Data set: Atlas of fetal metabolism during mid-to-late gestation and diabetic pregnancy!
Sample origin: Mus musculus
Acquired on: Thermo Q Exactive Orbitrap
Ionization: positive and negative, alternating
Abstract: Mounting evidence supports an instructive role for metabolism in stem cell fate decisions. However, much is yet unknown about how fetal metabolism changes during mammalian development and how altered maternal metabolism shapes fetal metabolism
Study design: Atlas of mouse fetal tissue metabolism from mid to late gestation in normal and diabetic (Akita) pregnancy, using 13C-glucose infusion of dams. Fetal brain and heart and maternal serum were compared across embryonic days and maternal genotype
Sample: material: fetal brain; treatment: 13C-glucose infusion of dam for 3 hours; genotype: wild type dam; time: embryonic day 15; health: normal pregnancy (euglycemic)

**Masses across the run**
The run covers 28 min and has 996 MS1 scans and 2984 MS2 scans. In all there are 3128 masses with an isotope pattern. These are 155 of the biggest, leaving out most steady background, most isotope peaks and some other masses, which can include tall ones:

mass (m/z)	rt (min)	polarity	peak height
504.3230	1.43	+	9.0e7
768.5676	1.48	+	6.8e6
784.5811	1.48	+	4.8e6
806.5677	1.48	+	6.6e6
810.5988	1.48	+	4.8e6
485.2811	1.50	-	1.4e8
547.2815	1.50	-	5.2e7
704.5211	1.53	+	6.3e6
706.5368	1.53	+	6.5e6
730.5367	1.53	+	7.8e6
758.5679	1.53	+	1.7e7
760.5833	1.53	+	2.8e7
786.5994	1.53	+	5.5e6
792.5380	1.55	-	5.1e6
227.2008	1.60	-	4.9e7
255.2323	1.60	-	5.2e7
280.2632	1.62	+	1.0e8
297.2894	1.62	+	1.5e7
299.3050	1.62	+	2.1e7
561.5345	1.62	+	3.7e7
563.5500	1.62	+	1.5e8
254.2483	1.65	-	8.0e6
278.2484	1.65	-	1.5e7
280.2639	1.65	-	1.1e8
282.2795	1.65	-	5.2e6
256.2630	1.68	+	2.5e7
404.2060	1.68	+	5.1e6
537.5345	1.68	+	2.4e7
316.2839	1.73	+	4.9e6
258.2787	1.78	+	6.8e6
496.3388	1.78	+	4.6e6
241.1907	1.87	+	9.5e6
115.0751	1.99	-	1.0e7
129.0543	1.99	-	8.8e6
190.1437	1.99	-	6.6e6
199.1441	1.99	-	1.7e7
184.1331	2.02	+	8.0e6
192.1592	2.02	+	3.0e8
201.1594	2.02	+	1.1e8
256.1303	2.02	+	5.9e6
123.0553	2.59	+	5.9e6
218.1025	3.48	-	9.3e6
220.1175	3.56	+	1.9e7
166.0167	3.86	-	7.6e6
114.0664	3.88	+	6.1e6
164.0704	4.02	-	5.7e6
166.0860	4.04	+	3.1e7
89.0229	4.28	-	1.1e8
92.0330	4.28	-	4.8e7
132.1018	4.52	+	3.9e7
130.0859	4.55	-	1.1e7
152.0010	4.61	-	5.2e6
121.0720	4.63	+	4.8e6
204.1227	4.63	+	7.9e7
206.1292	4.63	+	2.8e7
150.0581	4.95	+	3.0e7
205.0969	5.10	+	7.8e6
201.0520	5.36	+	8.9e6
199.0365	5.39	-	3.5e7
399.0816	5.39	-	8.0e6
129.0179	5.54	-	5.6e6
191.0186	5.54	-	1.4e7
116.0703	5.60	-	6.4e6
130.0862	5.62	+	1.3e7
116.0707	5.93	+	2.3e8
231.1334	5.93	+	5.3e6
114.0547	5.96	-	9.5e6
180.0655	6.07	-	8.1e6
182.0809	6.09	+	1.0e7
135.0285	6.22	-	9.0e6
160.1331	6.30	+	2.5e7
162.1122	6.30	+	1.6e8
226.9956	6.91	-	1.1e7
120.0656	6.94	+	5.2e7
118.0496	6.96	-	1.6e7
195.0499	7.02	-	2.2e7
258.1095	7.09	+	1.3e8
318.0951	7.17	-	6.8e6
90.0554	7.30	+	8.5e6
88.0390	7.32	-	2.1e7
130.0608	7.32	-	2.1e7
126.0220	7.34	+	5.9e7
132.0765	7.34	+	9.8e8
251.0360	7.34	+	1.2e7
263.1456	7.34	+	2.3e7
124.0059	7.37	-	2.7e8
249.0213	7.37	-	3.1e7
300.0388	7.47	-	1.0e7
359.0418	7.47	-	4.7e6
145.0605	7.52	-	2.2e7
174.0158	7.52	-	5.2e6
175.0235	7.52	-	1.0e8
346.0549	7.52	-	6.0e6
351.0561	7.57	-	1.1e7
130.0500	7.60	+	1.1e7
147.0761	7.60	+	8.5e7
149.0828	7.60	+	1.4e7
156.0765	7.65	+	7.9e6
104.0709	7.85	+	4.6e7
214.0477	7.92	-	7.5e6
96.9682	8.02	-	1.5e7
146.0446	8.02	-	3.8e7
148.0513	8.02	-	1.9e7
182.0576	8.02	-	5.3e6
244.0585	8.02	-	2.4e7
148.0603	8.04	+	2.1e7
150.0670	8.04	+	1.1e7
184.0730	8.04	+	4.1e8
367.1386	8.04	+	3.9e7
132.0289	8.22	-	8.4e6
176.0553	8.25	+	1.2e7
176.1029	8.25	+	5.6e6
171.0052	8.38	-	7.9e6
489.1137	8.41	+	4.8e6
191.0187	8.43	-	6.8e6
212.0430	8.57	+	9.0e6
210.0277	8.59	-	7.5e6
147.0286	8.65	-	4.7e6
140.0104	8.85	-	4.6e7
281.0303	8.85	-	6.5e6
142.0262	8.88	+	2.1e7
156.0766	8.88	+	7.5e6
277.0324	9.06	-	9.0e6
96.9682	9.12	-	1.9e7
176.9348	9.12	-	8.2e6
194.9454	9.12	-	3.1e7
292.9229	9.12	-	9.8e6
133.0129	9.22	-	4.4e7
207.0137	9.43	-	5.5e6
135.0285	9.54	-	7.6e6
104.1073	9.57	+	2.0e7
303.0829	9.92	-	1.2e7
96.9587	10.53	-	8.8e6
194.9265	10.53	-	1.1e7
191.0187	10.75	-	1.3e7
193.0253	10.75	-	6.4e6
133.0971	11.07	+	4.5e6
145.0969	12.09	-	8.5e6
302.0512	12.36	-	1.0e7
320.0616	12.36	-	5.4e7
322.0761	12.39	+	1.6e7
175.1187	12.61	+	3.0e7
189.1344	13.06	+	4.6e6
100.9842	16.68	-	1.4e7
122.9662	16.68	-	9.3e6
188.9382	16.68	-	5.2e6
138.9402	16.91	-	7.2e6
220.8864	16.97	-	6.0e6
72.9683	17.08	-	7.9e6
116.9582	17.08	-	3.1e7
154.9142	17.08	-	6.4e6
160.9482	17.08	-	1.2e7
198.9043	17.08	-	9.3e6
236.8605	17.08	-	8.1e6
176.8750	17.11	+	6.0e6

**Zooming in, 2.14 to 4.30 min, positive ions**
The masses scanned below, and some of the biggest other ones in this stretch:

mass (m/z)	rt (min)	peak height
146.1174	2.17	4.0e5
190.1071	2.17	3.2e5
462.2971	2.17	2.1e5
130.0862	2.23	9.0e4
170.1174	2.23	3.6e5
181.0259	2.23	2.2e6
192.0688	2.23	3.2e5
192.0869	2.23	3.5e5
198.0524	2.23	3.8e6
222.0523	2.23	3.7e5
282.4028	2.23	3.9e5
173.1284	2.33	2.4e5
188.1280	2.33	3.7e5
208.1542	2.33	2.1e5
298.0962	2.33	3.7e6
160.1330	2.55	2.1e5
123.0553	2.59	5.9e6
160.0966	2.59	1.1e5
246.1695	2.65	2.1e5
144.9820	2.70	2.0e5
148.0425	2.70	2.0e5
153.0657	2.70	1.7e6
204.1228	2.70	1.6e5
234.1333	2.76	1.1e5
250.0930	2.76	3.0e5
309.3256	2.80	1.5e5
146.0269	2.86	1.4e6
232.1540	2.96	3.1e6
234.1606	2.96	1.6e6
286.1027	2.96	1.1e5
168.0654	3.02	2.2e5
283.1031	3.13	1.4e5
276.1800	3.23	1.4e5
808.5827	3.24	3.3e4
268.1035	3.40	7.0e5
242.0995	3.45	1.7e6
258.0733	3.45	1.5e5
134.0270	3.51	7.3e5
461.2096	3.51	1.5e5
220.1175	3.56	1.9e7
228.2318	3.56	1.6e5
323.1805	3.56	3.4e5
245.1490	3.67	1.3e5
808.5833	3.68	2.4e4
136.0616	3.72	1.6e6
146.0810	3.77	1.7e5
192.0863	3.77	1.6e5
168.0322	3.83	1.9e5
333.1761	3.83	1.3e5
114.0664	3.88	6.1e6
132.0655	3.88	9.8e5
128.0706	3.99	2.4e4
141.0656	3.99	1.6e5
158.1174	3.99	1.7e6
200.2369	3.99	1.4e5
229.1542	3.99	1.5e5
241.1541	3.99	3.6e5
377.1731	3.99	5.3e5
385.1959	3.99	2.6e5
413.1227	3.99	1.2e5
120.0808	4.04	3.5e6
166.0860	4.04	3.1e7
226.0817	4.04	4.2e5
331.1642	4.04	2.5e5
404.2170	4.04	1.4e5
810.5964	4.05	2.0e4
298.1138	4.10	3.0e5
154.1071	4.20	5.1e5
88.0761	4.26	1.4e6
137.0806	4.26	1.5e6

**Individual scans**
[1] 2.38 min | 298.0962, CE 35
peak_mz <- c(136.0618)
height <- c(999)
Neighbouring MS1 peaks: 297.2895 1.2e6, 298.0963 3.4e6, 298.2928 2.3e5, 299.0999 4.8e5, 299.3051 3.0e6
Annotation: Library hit: 5'-methylthioadenosine; C11H15N5O3S; [M+H]+; CSCC1OC(n2cnc3c(N)ncnc32)C(O)C1O. Regioisomers cannot be ruled out by MS2.
Peaks:
  136.0618 = C5H6N5+ protonated adenine

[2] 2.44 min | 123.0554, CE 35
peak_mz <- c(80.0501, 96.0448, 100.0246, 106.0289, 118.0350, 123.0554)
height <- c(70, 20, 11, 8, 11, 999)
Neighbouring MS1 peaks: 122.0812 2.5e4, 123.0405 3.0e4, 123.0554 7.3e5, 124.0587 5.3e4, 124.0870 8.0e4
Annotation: Nicotinamide, NC(=O)c1cccnc1; C6H6N2O, [M+H]+. No standard was run.
Possible structures for C6H6N2O [M+H]+ (probability):
  Nicotinamide, NC(=O)c1cccnc1 (0.90)
  Isonicotinamide, NC(=O)c1ccncc1 (0.04)
  other (0.06)
Peaks:
  123.0554 = C6H7N2O+ precursor
  106.0289 = C6H4NO+ (NH3 lost)
  96.0448 = C5H6NO+ (HCN lost)
  80.0501 = C5H6N+ (HNCO lost)

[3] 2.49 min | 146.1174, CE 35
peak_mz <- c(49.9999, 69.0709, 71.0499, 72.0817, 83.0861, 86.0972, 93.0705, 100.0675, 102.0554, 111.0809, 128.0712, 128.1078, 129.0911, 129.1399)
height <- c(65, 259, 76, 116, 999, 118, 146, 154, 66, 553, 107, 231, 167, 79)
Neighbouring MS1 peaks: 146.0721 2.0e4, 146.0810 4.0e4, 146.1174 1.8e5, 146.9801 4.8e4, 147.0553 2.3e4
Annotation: Composition C7H16NO2+; not identified further.
Peaks:
  129.0911 = C7H13O2+ (NH3 lost)
  128.1078 = C7H14NO+ (H2O lost)
  111.0809 = C7H11O+ (H2O + NH3 lost)
  102.0554 = C4H8NO2+ (C3H8 lost)
  93.0705 = C7H9+ (2 H2O + NH3 lost)
  86.0972 = C5H12N+ (C2H4O2 lost)
  83.0861 = C6H11+ (CH5NO2 lost)
  72.0817 = C4H10N+ (C3H6O2 lost)
  71.0499 = C4H7O+ (C3H9NO lost)
  69.0709 = C5H9+ (C2H7NO2 lost)

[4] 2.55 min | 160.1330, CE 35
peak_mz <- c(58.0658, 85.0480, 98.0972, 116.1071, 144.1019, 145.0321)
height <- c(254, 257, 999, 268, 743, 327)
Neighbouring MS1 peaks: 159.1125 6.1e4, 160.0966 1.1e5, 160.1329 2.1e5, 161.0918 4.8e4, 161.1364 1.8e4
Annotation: Composition C8H18NO2+; not identified further.
Peaks:
  144.1019 = C7H14NO2+ (CH4 lost)
  116.1071 = C6H14NO+ (C2H4O lost)
  98.0972 = C6H12N+ (C2H6O2 lost)
  58.0658 = C3H8N+ (C5H10O2 lost)

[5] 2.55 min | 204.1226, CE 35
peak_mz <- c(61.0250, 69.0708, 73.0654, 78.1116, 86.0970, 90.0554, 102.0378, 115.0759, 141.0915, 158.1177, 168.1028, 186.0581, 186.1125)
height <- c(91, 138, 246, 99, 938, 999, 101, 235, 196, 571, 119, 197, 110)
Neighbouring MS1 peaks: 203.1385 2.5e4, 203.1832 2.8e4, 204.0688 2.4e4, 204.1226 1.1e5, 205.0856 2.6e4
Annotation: Composition C9H18NO4+; not identified further.
Peaks:
  186.1125 = C9H16NO3+ (H2O lost)
  168.1028 = C9H14NO2+ (2 H2O lost)
  158.1177 = C8H16NO2+ (CH2O2 lost)
  141.0915 = C8H13O2+ (CH5NO2 lost)
  115.0759 = C6H11O2+ (C3H7NO2 lost)
  90.0554 = C3H8NO2+ (C6H10O2 lost)
  86.0970 = C5H12N+ (C4H6O4 lost)
  73.0654 = C4H9O+ (C5H9NO3 lost)
  69.0708 = C5H9+ (C4H9NO4 lost)

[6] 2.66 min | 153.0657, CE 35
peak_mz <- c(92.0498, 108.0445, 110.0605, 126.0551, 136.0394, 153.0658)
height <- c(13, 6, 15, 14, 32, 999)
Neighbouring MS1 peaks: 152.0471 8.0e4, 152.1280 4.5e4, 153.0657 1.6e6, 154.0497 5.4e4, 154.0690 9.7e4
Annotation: N1-Methyl-2-pyridone-5-carboxamide, Cn1cc(C(N)=O)ccc1=O; C7H8N2O2, [M+H]+. No standard was run.
Possible structures for C7H8N2O2 [M+H]+ (probability):
  N1-Methyl-2-pyridone-5-carboxamide, Cn1cc(C(N)=O)ccc1=O (0.95)
  other (0.05)
Peaks:
  153.0658 = C7H9N2O2+ precursor
  136.0394 = C7H6NO2+ (NH3 lost)
  126.0551 = C6H8NO2+ (HCN lost)
  110.0605 = C6H8NO+ (HNCO lost)
  108.0445 = C6H6NO+ (CH3NO lost)
  92.0498 = C6H6N+ (CH3NO2 lost)

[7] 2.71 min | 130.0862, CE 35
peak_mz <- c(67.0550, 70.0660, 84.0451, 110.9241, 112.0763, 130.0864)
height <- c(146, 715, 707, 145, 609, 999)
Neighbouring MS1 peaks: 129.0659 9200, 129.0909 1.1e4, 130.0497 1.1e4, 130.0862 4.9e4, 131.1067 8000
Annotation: C6H12NO2+; most likely C6H11NO2 as [M+H]+. No structure assigned.
Possible structures for C6H11NO2 [M+H]+ (probability):
  3-iminohexanoic acid, CCCC(=N)CC(=O)O (0.07)
  vigabatrin, C=CC(N)CCC(=O)O (0.05)
  other (0.88)
Peaks:
  130.0864 = C6H12NO2+ precursor
  112.0763 = C6H10NO+ (H2O lost)
  84.0451 = C4H6NO+ (C2H6O lost)
  70.0660 = C4H8N+ (C2H4O2 lost)
  67.0550 = C5H7+ (CH5NO2 lost)

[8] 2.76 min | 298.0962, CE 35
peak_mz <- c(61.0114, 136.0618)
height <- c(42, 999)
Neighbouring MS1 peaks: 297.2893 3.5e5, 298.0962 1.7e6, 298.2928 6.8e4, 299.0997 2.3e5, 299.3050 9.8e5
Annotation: [M+H]+, C11H15N5O3S, CSCC1OC(n2cnc3c(N)ncnc32)C(O)C1O, 5'-methylthioadenosine [level 2] Isomers are not excluded.
Peaks:
  136.0618 = C5H6N5+ protonated adenine
  61.0114 = C2H5S+

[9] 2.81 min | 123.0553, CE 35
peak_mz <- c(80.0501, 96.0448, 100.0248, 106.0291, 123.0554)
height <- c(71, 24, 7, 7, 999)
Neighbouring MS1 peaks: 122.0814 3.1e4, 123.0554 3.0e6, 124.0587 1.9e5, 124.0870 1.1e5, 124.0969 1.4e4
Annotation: Nicotinamide, NC(=O)c1cccnc1; C6H6N2O, [M+H]+. No standard was run.
Possible structures for C6H6N2O [M+H]+ (probability):
  Nicotinamide, NC(=O)c1cccnc1 (0.91)
  other (0.09)
Peaks:
  123.0554 = C6H7N2O+ precursor
  106.0291 = C6H4NO+ (NH3 lost)
  96.0448 = C5H6NO+ (HCN lost)
  80.0501 = C5H6N+ (HNCO lost)

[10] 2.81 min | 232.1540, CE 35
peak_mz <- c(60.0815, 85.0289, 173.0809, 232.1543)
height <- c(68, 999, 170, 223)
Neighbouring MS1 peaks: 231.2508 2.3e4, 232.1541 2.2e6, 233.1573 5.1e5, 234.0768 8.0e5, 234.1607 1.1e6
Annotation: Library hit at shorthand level: CAR 4:0 | C11H22NO4 | [M]+. Branching and the place of the chain on the backbone are not determined.
Peaks:
  232.1543 = C11H22NO4+ precursor
  173.0809 = C8H13O4+ (C3H9N lost)
  85.0289 = C4H5O2+ (C7H17NO2 lost)
  60.0815 = C3H10N+ (C8H12O4 lost)

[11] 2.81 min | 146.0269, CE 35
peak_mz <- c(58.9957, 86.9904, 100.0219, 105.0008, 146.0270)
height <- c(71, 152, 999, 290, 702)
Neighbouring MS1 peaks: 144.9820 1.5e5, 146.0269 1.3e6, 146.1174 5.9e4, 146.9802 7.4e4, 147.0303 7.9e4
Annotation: Composition C5H8NO2S+; not identified further.
Peaks:
  146.0270 = C5H8NO2S+ precursor
  105.0008 = C3H5O2S+ (C2H3N lost)
  100.0219 = C4H6NS+ (CH2O2 lost)
  86.9904 = C3H3OS+ (C2H5NO lost)
  58.9957 = C2H3S+ (C3H5NO2 lost)

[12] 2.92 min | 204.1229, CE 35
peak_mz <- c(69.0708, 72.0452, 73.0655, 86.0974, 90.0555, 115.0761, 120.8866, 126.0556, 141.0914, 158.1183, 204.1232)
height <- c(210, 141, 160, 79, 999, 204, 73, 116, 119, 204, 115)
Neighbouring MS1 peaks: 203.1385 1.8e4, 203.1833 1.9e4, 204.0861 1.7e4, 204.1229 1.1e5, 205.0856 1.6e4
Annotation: Composition C9H18NO4+; not identified further.
Peaks:
  204.1232 = C9H18NO4+ precursor
  158.1183 = C8H16NO2+ (CH2O2 lost)
  141.0914 = C8H13O2+ (CH5NO2 lost)
  126.0556 = C6H8NO2+
  115.0761 = C6H11O2+ (C3H7NO2 lost)
  90.0555 = C3H8NO2+ (C6H10O2 lost)
  86.0974 = C5H12N+ (C4H6O4 lost)
  73.0655 = C4H9O+ (C5H9NO3 lost)
  72.0452 = C3H6NO+ (C6H12O3 lost)
  69.0708 = C5H9+ (C4H9NO4 lost)

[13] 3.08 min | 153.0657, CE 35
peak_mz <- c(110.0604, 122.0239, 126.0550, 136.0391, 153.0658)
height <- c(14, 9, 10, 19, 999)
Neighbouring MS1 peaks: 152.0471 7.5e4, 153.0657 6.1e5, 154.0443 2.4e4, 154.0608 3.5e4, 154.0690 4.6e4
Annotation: N1-Methyl-2-pyridone-5-carboxamide, Cn1cc(C(N)=O)ccc1=O; C7H8N2O2, [M+H]+. No standard was run.
Possible structures for C7H8N2O2 [M+H]+ (probability):
  N1-Methyl-2-pyridone-5-carboxamide, Cn1cc(C(N)=O)ccc1=O (0.94)
  other (0.06)
Peaks:
  153.0658 = C7H9N2O2+ precursor
  136.0391 = C7H6NO2+ (NH3 lost)
  126.0550 = C6H8NO2+ (HCN lost)
  122.0239 = C6H4NO2+ (CH5N lost)
  110.0604 = C6H8NO+ (HNCO lost)

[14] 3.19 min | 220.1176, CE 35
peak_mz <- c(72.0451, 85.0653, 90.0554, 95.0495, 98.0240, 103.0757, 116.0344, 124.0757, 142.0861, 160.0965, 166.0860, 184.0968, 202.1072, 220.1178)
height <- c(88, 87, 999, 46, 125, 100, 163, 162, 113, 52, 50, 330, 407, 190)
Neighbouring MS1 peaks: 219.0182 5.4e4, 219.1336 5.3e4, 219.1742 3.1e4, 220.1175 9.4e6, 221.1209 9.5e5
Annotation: pantothenic acid, C9H17NO5, [M+H]+, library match (level 2). SMILES C(=O)(O)CCNC(=O)C(O)C(C)(C)CO.
Peaks:
  220.1178 = C9H18NO5+ precursor
  202.1072 = C9H16NO4+ (H2O lost)
  184.0968 = C9H14NO3+ (2 H2O lost)
  166.0860 = C9H12NO2+ (3 H2O lost)
  160.0965 = C7H14NO3+ from *CNC(=O)C(O)C(C)(C)CO
  142.0861 = C7H12NO2+ (C2H6O3 lost)
  124.0757 = C7H10NO+
  116.0344 = C4H6NO3+ from *C(=O)NCCC(=O)O
  103.0757 = C5H11O2+ from *C(O)C(C)(C)CO
  98.0240 = C4H4NO2+
  95.0495 = C6H7O+
  90.0554 = C3H8NO2+ (C6H10O3 lost)
  85.0653 = C5H9O+ (C4H9NO4 lost)
  72.0451 = C3H6NO+ (C6H12O4 lost)

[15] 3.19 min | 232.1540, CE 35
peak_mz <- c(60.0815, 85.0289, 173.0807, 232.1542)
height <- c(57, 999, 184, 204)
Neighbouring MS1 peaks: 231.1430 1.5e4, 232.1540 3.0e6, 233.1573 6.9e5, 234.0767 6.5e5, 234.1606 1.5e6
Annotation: C11H22NO4, seen as [M]+: CAR 4:0.
Peaks:
  232.1542 = C11H22NO4+ precursor
  173.0807 = C8H13O4+ (C3H9N lost)
  85.0289 = C4H5O2+ (C7H17NO2 lost)
  60.0815 = C3H10N+ (C8H12O4 lost)

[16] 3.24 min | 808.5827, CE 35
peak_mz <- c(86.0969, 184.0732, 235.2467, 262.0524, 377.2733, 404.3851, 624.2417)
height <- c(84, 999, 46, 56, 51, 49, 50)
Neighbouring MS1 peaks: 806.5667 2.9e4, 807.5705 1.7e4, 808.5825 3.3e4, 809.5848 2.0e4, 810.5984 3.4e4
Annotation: Level 3: PC 38:5 | C46H82NO8P | [M+H]+. Only the total of carbons and double bonds is known.
Peaks:
  184.0732 = C5H15NO4P+
  86.0969 = C5H12N+

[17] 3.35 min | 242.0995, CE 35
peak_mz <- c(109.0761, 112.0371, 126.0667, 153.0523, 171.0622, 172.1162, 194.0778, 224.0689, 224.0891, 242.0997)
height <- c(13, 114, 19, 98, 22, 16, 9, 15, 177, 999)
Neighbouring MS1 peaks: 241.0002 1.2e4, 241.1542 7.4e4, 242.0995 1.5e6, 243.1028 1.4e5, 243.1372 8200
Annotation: [M+Na]+ of pantothenic acid (C9H17NO5); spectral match. C(C)(C)(CO)C(O)C(=O)NCCC(=O)O.
Peaks:
  242.0997 = C9H17NNaO5+ precursor
  224.0891 = C9H15NNaO4+ (H2O lost)
  194.0778 = C8H13NNaO3+ (CH4O2 lost)
  171.0622 = C6H12NaO4+ (C3H5NO lost)
  153.0523 = C6H10NaO3+ (C3H7NO2 lost)
  112.0371 = C3H7NNaO2+ (C6H10O3 lost)

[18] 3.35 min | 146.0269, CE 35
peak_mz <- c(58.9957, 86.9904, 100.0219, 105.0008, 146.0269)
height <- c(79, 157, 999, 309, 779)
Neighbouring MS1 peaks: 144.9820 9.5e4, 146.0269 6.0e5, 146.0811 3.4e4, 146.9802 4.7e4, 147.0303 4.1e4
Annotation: Composition C5H8NO2S+; not identified further.
Peaks:
  146.0269 = C5H8NO2S+ precursor
  105.0008 = C3H5O2S+ (C2H3N lost)
  100.0219 = C4H6NS+ (CH2O2 lost)
  86.9904 = C3H3OS+ (C2H5NO lost)
  58.9957 = C2H3S+ (C3H5NO2 lost)

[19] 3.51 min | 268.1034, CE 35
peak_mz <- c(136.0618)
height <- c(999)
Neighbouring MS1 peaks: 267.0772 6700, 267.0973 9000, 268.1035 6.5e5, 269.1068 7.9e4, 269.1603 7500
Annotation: Composition C10H14N5O4+; not identified further.
Possible structures for C10H13N5O4 [M+H]+ (probability):
  Adenosine, Nc1ncnc2c1ncn2C1OC(CO)C(O)C1O (0.27)
  2-(hydroxymethyl)-5-(2-imino-1H-purin-9-yl)oxolane-3,4-diol, N=c1nc2c(c[nH]1)ncn2C1OC(CO)C(O)C1O (0.05)
  other (0.68)
Peaks:
  136.0618 = C5H6N5+ (C5H8O4 lost)

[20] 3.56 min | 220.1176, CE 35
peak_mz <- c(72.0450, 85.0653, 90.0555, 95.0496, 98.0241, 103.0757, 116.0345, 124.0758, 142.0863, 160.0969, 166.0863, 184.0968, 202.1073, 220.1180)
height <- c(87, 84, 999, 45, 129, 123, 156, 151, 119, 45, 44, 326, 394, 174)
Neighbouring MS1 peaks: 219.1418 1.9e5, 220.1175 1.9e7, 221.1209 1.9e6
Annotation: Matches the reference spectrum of pantothenic acid. Formula C9H17NO5, ion [M+H]+, structure CC(C)(CO)C(O)C(=O)NCCC(=O)O.
Peaks:
  220.1180 = C9H18NO5+ precursor
  202.1073 = C9H16NO4+ (H2O lost)
  184.0968 = C9H14NO3+ (2 H2O lost)
  166.0863 = C9H12NO2+ (3 H2O lost)
  160.0969 = C7H14NO3+ from *CNC(=O)C(O)C(C)(C)CO
  142.0863 = C7H12NO2+ (C2H6O3 lost)
  124.0758 = C7H10NO+
  116.0345 = C4H6NO3+ from *C(=O)NCCC(=O)O
  103.0757 = C5H11O2+ from *C(O)C(C)(C)CO
  98.0241 = C4H4NO2+
  95.0496 = C6H7O+
  90.0555 = C3H8NO2+ (C6H10O3 lost)
  85.0653 = C5H9O+ (C4H9NO4 lost)
  72.0450 = C3H6NO+ (C6H12O4 lost)

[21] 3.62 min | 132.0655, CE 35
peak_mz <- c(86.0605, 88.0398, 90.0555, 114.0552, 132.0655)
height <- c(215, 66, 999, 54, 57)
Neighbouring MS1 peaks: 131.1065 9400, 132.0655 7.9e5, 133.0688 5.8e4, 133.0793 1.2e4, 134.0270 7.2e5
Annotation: C5H10NO3+; most likely C5H9NO3 as [M+H]+. No structure assigned.
Possible structures for C5H9NO3 [M+H]+ (probability):
  N-acetylalanine, CC(=O)NC(C)C(=O)O (0.37)
  other (0.63)
Peaks:
  132.0655 = C5H10NO3+ precursor
  114.0552 = C5H8NO2+ (H2O lost)
  90.0555 = C3H8NO2+ (C2H2O lost)
  88.0398 = C3H6NO2+ (C2H4O lost)
  86.0605 = C4H8NO+ (CH2O2 lost)

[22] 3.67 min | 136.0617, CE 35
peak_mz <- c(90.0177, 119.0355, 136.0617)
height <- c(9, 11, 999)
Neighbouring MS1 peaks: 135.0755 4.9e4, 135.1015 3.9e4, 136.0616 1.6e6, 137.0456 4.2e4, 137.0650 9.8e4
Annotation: Composition C5H6N5+; not identified further.
Peaks:
  136.0617 = C5H6N5+ precursor
  119.0355 = C5H3N4+ (NH3 lost)

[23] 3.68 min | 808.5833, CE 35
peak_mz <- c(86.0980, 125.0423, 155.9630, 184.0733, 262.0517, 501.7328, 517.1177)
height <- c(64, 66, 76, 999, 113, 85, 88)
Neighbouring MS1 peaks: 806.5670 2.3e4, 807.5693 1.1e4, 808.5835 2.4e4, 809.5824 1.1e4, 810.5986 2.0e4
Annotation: PC 38:5, C46H82NO8P, [M+H]+; phosphatidylcholine by its class-specific fragments.
Peaks:
  184.0733 = C5H15NO4P+

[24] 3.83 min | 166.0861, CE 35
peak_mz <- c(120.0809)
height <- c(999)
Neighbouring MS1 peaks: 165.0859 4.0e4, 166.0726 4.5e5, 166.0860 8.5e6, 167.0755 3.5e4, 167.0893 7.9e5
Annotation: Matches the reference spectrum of Phenylalanine. Formula C9H11NO2, ion [M+H]+, structure c1cccc(CC(N)C(=O)O)c1.
Peaks:
  120.0809 = C8H10N+ (CH2O2 lost)

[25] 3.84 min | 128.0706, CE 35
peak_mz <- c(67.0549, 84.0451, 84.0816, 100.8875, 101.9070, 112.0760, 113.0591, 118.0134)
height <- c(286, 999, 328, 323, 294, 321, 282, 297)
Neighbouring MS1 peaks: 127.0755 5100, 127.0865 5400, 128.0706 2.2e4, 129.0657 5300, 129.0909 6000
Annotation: Composition C6H10NO2+; not identified further.
Peaks:
  84.0816 = C5H10N+ (CO2 lost)
  84.0451 = C4H6NO+ (C2H4O lost)
  67.0549 = C5H7+ (CH3NO2 lost)

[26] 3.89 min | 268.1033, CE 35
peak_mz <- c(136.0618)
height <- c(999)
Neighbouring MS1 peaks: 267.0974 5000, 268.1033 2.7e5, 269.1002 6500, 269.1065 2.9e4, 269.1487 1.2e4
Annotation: Composition C10H14N5O4+; not identified further.
Possible structures for C10H13N5O4 [M+H]+ (probability):
  Adenosine, Nc1ncnc2c1ncn2C1OC(CO)C(O)C1O (0.27)
  2-(hydroxymethyl)-5-(2-imino-1H-purin-9-yl)oxolane-3,4-diol, N=c1nc2c(c[nH]1)ncn2C1OC(CO)C(O)C1O (0.05)
  other (0.68)
Peaks:
  136.0618 = C5H6N5+ (C5H8O4 lost)

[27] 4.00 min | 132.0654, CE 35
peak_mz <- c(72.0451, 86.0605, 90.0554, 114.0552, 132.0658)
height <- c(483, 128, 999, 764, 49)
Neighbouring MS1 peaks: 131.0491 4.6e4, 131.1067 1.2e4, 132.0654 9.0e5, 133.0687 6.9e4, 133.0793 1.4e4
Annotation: C5H10NO3+; most likely C5H9NO3 as [M+H]+. No structure assigned.
Possible structures for C5H9NO3 [M+H]+ (probability):
  N-Acetyl-beta-alanine, CC(=O)NCCC(=O)O (0.43)
  N-acetylalanine, CC(=O)NC(C)C(=O)O (0.14)
  other (0.43)
Peaks:
  132.0658 = C5H10NO3+ precursor
  114.0552 = C5H8NO2+ (H2O lost)
  90.0554 = C3H8NO2+ (C2H2O lost)
  86.0605 = C4H8NO+ (CH2O2 lost)
  72.0451 = C3H6NO+ (C2H4O2 lost)

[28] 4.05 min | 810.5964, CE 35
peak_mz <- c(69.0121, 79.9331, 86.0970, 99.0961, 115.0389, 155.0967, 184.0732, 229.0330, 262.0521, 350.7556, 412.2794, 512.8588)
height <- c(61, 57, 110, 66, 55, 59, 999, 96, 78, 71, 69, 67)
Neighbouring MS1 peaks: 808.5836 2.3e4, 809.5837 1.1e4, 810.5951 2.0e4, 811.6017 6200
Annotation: Fragments are those of a phosphatidylcholine. Mass fits PC 38:4, C46H84NO8P, as [M+H]+.
Peaks:
  184.0732 = C5H15NO4P+
  115.0389 = C5H7O3+
  86.0970 = C5H12N+

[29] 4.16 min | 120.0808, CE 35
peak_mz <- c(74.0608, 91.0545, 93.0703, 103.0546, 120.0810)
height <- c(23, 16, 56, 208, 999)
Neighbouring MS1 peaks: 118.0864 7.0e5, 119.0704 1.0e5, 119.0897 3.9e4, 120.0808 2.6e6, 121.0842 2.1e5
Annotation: This mass peaks at the same time as that of scan 24, whose fragments include this mass, so it may be a piece broken off in the ion source. From this scan alone: Composition C8H10N+; not identified further. Possibly formed in the source.
Peaks:
  120.0810 = C8H10N+ precursor
  103.0546 = C8H7+ (NH3 lost)
  93.0703 = C7H9+ (HCN lost)
  91.0545 = C7H7+ (CH3N lost)

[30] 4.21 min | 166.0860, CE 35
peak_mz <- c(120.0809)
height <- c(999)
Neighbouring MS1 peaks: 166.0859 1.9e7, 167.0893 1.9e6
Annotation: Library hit: Phenylalanine; C9H11NO2; [M+H]+; NC(Cc1ccccc1)C(=O)O.
Peaks:
  120.0809 = C8H10N+ (CH2O2 lost)

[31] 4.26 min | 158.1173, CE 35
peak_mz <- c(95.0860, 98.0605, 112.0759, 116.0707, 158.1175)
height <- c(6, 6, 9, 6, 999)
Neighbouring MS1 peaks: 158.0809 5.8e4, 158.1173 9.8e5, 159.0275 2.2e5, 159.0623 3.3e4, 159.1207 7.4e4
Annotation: C8H16NO2+; most likely C8H15NO2 as [M+H]+. No structure assigned.
Peaks:
  158.1175 = C8H16NO2+ precursor
  116.0707 = C5H10NO2+ (C3H6 lost)
  112.0759 = C6H10NO+ (C2H6O lost)
  98.0605 = C5H8NO+ (C3H8O lost)
  95.0860 = C7H11+ (CH5NO2 lost)

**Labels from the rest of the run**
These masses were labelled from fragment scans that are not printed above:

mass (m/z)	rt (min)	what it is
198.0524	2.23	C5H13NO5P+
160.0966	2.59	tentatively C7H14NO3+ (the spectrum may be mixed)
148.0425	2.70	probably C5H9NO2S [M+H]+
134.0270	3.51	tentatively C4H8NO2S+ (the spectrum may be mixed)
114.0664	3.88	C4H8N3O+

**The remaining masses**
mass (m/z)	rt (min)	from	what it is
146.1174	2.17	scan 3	C7H16NO2+
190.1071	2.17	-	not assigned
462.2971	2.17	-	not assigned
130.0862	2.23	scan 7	probably C6H11NO2 [M+H]+
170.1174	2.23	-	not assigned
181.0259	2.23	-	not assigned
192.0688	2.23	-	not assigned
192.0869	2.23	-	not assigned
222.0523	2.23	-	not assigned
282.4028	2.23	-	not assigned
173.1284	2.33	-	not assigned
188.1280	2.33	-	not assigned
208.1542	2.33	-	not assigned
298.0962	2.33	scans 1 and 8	putatively 5'-methylthioadenosine, C11H15N5O3S [M+H]+
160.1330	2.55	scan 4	C8H18NO2+
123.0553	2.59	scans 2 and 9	Nicotinamide, C6H6N2O [M+H]+
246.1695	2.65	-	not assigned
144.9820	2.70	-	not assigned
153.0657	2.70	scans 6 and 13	N1-Methyl-2-pyridone-5-carboxamide, C7H8N2O2 [M+H]+
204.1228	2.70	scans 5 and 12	C9H18NO4+
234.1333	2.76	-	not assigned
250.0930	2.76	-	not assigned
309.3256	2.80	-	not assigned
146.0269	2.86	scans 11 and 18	C5H8NO2S+
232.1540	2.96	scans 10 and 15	putatively CAR 4:0, C11H22NO4 [M]+
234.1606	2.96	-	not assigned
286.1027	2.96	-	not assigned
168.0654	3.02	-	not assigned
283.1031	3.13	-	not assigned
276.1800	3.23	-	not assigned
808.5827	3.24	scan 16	PC 38:5, C46H82NO8P [M+H]+
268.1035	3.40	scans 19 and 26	C10H14N5O4+
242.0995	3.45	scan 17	putatively pantothenic acid, C9H17NO5 [M+Na]+
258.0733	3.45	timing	probably [M+K]+ of the molecule that gives 242.0995 (putatively pantothenic acid)
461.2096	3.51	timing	probably [2M+Na]+ of the molecule that gives 220.1175 (putatively pantothenic acid)
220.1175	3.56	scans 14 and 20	putatively pantothenic acid, C9H17NO5 [M+H]+
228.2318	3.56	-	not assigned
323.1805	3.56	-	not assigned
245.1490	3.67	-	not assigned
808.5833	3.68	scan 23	PC 38:5, C46H82NO8P [M+H]+
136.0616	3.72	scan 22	C5H6N5+
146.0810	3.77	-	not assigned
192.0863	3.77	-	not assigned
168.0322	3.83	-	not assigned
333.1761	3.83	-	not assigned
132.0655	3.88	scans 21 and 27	probably C5H9NO3 [M+H]+
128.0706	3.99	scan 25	C6H10NO2+
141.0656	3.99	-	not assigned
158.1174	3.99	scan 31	probably C8H15NO2 [M+H]+
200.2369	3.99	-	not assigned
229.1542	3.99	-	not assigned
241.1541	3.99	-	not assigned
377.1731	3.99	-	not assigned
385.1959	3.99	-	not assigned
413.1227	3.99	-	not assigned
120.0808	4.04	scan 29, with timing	C8H10N+, probably an in-source fragment of the molecule that gives 166.0860 (putatively Phenylalanine)
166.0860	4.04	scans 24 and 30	putatively Phenylalanine, C9H11NO2 [M+H]+
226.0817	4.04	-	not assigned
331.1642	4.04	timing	probably [2M+H]+ of the molecule that gives 166.0860 (putatively Phenylalanine)
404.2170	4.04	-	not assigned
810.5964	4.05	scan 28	PC 38:4, C46H84NO8P [M+H]+
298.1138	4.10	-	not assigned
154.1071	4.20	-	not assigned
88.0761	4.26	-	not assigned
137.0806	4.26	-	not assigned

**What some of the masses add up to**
- At 3.45 min, 2 masses probably come from one molecule, putatively pantothenic acid (C9H17NO5): 242.0995 [M+Na]+ and 258.0733 [M+K]+.
- At 3.56 min, 2 masses probably come from one molecule, putatively pantothenic acid (C9H17NO5): 220.1175 [M+H]+ and 461.2096 [2M+Na]+.
- At 4.04 min, 3 masses probably come from one molecule, putatively Phenylalanine (C9H11NO2): 166.0860 [M+H]+, 331.1642 [2M+H]+ and 120.0808 fragment.